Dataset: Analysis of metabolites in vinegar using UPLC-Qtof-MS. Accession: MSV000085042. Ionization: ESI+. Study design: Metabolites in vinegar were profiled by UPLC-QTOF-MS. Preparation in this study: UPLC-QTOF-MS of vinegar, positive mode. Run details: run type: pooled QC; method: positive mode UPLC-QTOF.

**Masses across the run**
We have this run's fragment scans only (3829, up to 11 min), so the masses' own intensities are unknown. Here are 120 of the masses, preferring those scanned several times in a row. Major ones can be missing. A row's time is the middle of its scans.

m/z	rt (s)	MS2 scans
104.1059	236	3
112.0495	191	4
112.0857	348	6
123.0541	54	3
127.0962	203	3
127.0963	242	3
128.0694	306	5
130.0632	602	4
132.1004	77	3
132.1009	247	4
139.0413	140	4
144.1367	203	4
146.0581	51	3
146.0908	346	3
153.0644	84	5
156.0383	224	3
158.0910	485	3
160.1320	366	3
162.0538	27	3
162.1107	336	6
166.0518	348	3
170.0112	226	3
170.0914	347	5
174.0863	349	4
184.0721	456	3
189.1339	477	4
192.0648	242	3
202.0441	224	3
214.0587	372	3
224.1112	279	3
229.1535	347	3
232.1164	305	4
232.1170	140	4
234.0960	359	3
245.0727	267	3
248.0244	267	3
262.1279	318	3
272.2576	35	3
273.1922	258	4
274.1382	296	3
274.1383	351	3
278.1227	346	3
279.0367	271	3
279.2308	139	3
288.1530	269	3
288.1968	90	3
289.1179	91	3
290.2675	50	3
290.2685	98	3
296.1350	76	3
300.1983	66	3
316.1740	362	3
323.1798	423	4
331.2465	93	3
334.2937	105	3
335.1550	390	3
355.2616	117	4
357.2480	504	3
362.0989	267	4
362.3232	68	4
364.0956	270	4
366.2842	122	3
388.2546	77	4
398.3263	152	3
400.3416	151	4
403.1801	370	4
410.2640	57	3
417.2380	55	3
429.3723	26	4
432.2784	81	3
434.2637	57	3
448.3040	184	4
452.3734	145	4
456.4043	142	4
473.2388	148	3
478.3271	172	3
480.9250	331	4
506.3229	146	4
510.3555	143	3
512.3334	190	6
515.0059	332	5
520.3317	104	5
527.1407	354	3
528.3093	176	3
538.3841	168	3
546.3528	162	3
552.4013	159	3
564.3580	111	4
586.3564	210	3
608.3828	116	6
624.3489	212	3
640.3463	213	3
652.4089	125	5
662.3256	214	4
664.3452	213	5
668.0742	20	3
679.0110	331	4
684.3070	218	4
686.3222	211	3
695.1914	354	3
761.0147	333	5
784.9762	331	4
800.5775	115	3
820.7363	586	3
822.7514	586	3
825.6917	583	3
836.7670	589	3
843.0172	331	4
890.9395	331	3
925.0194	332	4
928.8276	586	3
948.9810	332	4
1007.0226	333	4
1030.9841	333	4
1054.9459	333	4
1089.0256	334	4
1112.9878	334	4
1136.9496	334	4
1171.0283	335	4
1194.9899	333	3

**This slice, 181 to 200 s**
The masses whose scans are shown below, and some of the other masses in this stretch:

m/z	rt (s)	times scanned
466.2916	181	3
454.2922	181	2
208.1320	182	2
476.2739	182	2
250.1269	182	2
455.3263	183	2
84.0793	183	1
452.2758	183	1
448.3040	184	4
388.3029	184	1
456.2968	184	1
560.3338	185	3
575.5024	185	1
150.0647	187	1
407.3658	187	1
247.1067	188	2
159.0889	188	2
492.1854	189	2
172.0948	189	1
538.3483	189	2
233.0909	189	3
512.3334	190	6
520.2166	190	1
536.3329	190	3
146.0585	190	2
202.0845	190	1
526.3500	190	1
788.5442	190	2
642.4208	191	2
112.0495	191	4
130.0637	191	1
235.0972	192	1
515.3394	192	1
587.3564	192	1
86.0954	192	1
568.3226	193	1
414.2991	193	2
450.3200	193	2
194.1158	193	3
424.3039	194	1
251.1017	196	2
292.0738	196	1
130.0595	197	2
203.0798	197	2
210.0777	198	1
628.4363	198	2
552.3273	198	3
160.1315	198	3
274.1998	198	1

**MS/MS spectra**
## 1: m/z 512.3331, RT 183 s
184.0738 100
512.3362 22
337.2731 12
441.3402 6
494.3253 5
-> Tentatively the lipid LPC 16:0;O (C24H50NO8P, [M+H]+).
Peak formulas, by exact mass: 337.2731 C21H37O3+; 494.3253 C24H49NO7P+ (loss of H2O); 512.3362 C24H51NO8P+ (precursor)

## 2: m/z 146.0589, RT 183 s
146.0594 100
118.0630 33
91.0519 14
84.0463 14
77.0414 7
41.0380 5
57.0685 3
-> Ion formula C9H8NO+; adduct and structure open.
Peak formulas, by exact mass: 41.0380 C3H5+; 118.0630 C8H8N+ (loss of CO); 146.0594 C9H8NO+ (precursor)

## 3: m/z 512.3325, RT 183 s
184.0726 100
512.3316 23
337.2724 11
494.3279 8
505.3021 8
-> Tentatively the lipid LPC 16:0;O (C24H50NO8P, [M+H]+).
Peak formulas, by exact mass: 184.0726 C5H15NO4P+; 337.2724 C21H37O3+; 494.3279 C24H49NO7P+ (loss of H2O); 512.3316 C24H51NO8P+ (precursor)

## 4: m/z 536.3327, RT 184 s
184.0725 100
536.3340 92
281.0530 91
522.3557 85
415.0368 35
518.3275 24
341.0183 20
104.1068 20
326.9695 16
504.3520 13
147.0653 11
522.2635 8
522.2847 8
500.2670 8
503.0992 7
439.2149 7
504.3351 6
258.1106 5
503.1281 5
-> Likely the lipid PC 18:1 (C26H50NO8P, [M+H]+).

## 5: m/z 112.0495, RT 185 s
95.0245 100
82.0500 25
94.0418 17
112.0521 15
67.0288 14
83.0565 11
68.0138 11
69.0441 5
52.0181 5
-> [M+H]+ of Cytosine (C4H5N3O); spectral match. Nc1ccnc(=O)[nH]1 No standard was run, so an isomer is possible. Belongs to Organoheterocyclic compounds / Diazines.
Peak formulas, by exact mass: 52.0181 C3H2N+ (loss of CH4N2O); 67.0288 C3H3N2+ (loss of CH3NO); 68.0138 C3H2NO+ (loss of CH4N2); 69.0441 C3H5N2+ (loss of HNCO); 95.0245 C4H3N2O+ (loss of NH3)

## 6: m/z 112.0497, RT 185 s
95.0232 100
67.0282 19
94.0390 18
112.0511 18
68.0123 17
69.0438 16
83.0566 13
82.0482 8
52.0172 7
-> [M+H]+, C4H5N3O, O=c1nccc(N)[nH]1, Cytosine [level 2]. (Organoheterocyclic compounds > Diazines).
Peak formulas, by exact mass: 52.0172 C3H2N+ (loss of CH4N2O); 67.0282 C3H3N2+ (loss of CH3NO); 68.0123 C3H2NO+ (loss of CH4N2); 69.0438 C3H5N2+ (loss of HNCO); 94.0390 C4H4N3+ (loss of H2O); 95.0232 C4H3N2O+ (loss of NH3); 112.0511 C4H6N3O+ (precursor)

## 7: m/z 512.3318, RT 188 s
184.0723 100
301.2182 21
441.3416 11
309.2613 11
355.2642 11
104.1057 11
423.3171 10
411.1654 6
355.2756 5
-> Tentatively the lipid LPC 16:0;O (C24H50NO8P, [M+H]+). This scan alone may not settle the call.
Peak formulas, by exact mass: 104.1057 C5H14NO+; 184.0723 C5H15NO4P+

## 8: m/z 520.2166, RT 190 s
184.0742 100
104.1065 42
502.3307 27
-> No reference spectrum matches. Ranked ion formulas (unconfirmed): C26H34NO10+ 0.12. By mass alone: 104.1065 C5H14NO+. Often a marker: 104.1065 (choline); isomers are possible.

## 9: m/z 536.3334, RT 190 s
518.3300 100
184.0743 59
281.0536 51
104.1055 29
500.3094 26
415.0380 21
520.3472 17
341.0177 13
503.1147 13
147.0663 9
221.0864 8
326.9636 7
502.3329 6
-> Best ion formula, uncertain: C26H51NO8P+. This scan alone may not settle the call.

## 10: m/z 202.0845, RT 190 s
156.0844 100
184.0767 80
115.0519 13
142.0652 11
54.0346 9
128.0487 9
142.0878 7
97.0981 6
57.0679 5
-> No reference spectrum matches. No formula scored well. Neutral losses: C2H4O2 to 142.0652. By mass alone: 54.0346 C3H4N+.

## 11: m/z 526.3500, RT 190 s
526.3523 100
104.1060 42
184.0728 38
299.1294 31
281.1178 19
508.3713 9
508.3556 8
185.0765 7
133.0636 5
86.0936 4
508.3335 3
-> Best ion formula, uncertain: C25H53NO8P+. Class: Glycerophospholipids.
Candidates, with the chance of each: CCCCCCCCCCCCCCCCC(=O)OCC(COP(=O)(O)OCC[N+](C)(C)C)OO as [M]+ 0.22; CCCCCCCCC(=O)OCC(COP(=O)(O)OCC[N+](C)(C)C)OC(O)CCCCCCC as [M]+ 0.05; CCCCCCCCCCCCCCCCC(=O)C(OP(=O)([O-])OCC[N+](C)(C)C)C(CO)OO as [M+H]+ 0.05; CCCCCCCCCCCCOCC(COP(=O)(O)OCC[N+](C)(C)C)OCCCCC(=O)O as [M]+ 0.04; not listed 0.64
Peak formulas, by exact mass: 104.1060 C5H14NO+; 133.0636 C9H9O+; 508.3335 C25H51NO7P+ (loss of H2O); 526.3523 C25H53NO8P+ (precursor)

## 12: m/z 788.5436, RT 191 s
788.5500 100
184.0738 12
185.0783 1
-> C42H79NO10P+; most likely C42H78NO10P as [M+H]+. No structure assigned. Class: Glycerophospholipids.

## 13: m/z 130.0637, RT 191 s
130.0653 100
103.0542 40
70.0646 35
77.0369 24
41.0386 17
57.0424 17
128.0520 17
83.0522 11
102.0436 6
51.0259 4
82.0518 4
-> Ion formula C9H8N+; adduct and structure open. May be an in-source fragment.

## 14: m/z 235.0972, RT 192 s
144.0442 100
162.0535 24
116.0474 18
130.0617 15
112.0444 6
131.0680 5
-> Best ion formula, uncertain: C12H13N2O3+. What was isolated is the M+2 isotope of that ion.

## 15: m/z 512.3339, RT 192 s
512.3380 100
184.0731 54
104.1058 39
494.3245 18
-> Ion formula C24H51NO8P+; adduct and structure open. Class: Glycerophospholipids.
Peak formulas, by exact mass: 104.1058 C5H14NO+; 494.3245 C24H49NO7P+ (loss of H2O); 512.3380 C24H51NO8P+ (precursor)

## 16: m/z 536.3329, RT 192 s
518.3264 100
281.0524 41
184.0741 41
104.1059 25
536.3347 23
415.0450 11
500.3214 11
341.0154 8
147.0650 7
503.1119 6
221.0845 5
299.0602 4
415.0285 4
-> Likely the lipid PC 18:1 (C26H50NO8P, [M+H]+). This scan alone may not settle the call.
Peak formulas, by exact mass: 104.1059 C5H14NO+; 147.0650 C6H11O4+; 518.3264 C26H49NO7P+ (loss of H2O); 536.3347 C26H51NO8P+ (precursor)

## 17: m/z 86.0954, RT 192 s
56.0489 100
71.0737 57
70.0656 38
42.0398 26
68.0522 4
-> Best ion formula, uncertain: C5H12N+. May be an in-source fragment.
Peak formulas, by exact mass: 56.0489 C3H6N+ (loss of C2H6); 70.0656 C4H8N+ (loss of CH4)

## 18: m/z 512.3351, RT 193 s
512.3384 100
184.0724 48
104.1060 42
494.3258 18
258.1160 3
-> Tentatively the lipid LPC 16:0;O (C24H50NO8P, [M+H]+).
Peak formulas, by exact mass: 104.1060 C5H14NO+; 184.0724 C5H15NO4P+; 494.3258 C24H49NO7P+ (loss of H2O); 512.3384 C24H51NO8P+ (precursor)

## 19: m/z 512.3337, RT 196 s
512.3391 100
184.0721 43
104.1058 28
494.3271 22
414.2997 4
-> Tentatively the lipid LPC 16:0;O (C24H50NO8P, [M+H]+). This scan alone may not settle the call.
Peak formulas, by exact mass: 104.1058 C5H14NO+; 184.0721 C5H15NO4P+; 414.2997 C19H45NO6P+ (loss of C5H6O2); 494.3271 C24H49NO7P+ (loss of H2O)

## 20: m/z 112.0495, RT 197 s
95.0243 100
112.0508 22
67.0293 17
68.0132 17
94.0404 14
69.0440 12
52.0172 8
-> Neutral formula C4H5N3O ([M+H]+); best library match Cytosine, SMILES c1(N)ccnc(=O)[nH]1. Isomers are not excluded. Belongs to Organoheterocyclic compounds > Diazines.
Peak formulas, by exact mass: 52.0172 C3H2N+ (loss of CH4N2O); 67.0293 C3H3N2+ (loss of CH3NO); 68.0132 C3H2NO+ (loss of CH4N2); 69.0440 C3H5N2+ (loss of HNCO); 94.0404 C4H4N3+ (loss of H2O); 95.0243 C4H3N2O+ (loss of NH3); 112.0508 C4H6N3O+ (precursor)

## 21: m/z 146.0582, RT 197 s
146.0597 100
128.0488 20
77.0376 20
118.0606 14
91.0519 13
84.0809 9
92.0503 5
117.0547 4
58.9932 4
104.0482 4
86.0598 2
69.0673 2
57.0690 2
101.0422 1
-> Best ion formula, uncertain: C9H8NO+. May be an in-source fragment.
Peak formulas, by exact mass: 77.0376 C6H5+ (loss of C3H3NO); 92.0503 C6H6N+ (loss of C3H2O); 104.0482 C7H6N+ (loss of C2H2O); 128.0488 C9H6N+ (loss of H2O); 146.0597 C9H8NO+ (precursor)

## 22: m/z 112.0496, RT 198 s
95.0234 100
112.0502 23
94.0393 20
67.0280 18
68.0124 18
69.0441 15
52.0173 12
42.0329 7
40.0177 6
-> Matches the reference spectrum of Cytosine. Formula C4H5N3O, ion [M+H]+, structure Nc1ccnc(=O)[nH]1. Compound class: Organoheterocyclic compounds / Diazines.
Peak formulas, by exact mass: 40.0177 C2H2N+ (loss of C2H4N2O); 42.0329 C2H4N+ (loss of C2H2N2O); 52.0173 C3H2N+ (loss of CH4N2O); 67.0280 C3H3N2+ (loss of CH3NO); 68.0124 C3H2NO+ (loss of CH4N2); 69.0441 C3H5N2+ (loss of HNCO); 94.0393 C4H4N3+ (loss of H2O); 95.0234 C4H3N2O+ (loss of NH3); 112.0502 C4H6N3O+ (precursor)

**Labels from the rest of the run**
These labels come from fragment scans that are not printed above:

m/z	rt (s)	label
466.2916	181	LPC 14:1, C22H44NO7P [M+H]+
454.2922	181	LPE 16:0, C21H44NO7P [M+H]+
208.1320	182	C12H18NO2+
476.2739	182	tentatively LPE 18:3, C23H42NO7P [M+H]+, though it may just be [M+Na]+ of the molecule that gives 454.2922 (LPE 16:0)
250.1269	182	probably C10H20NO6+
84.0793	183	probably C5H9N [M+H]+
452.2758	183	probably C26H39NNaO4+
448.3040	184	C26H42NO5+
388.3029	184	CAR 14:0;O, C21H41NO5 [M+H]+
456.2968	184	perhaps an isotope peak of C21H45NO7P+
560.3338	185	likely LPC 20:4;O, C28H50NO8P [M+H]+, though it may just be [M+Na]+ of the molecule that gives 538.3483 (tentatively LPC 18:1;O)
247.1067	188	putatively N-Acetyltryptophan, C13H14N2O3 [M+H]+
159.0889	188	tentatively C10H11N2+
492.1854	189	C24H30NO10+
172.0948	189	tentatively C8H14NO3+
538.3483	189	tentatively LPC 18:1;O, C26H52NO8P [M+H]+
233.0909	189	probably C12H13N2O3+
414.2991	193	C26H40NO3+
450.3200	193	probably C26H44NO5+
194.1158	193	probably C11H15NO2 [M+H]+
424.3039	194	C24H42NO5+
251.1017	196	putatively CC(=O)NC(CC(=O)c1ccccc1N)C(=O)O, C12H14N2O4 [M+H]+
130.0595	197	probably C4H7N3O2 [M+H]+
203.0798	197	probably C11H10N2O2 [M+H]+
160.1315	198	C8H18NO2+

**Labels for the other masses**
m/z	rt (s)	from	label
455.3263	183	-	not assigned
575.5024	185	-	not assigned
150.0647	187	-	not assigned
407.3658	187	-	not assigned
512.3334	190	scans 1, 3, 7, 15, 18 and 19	tentatively LPC 16:0;O, C24H50NO8P [M+H]+
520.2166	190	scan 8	not assigned
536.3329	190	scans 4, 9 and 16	likely PC 18:1, C26H50NO8P [M+H]+
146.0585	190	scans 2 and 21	C9H8NO+
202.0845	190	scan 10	not assigned
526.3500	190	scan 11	tentatively C25H53NO8P+
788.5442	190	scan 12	probably C42H78NO10P [M+H]+
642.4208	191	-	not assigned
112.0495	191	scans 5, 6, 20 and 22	putatively Cytosine, C4H5N3O [M+H]+
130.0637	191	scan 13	probably C9H8N+
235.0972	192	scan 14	perhaps an isotope peak of C12H13N2O3+
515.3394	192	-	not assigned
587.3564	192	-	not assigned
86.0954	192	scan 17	tentatively C5H12N+
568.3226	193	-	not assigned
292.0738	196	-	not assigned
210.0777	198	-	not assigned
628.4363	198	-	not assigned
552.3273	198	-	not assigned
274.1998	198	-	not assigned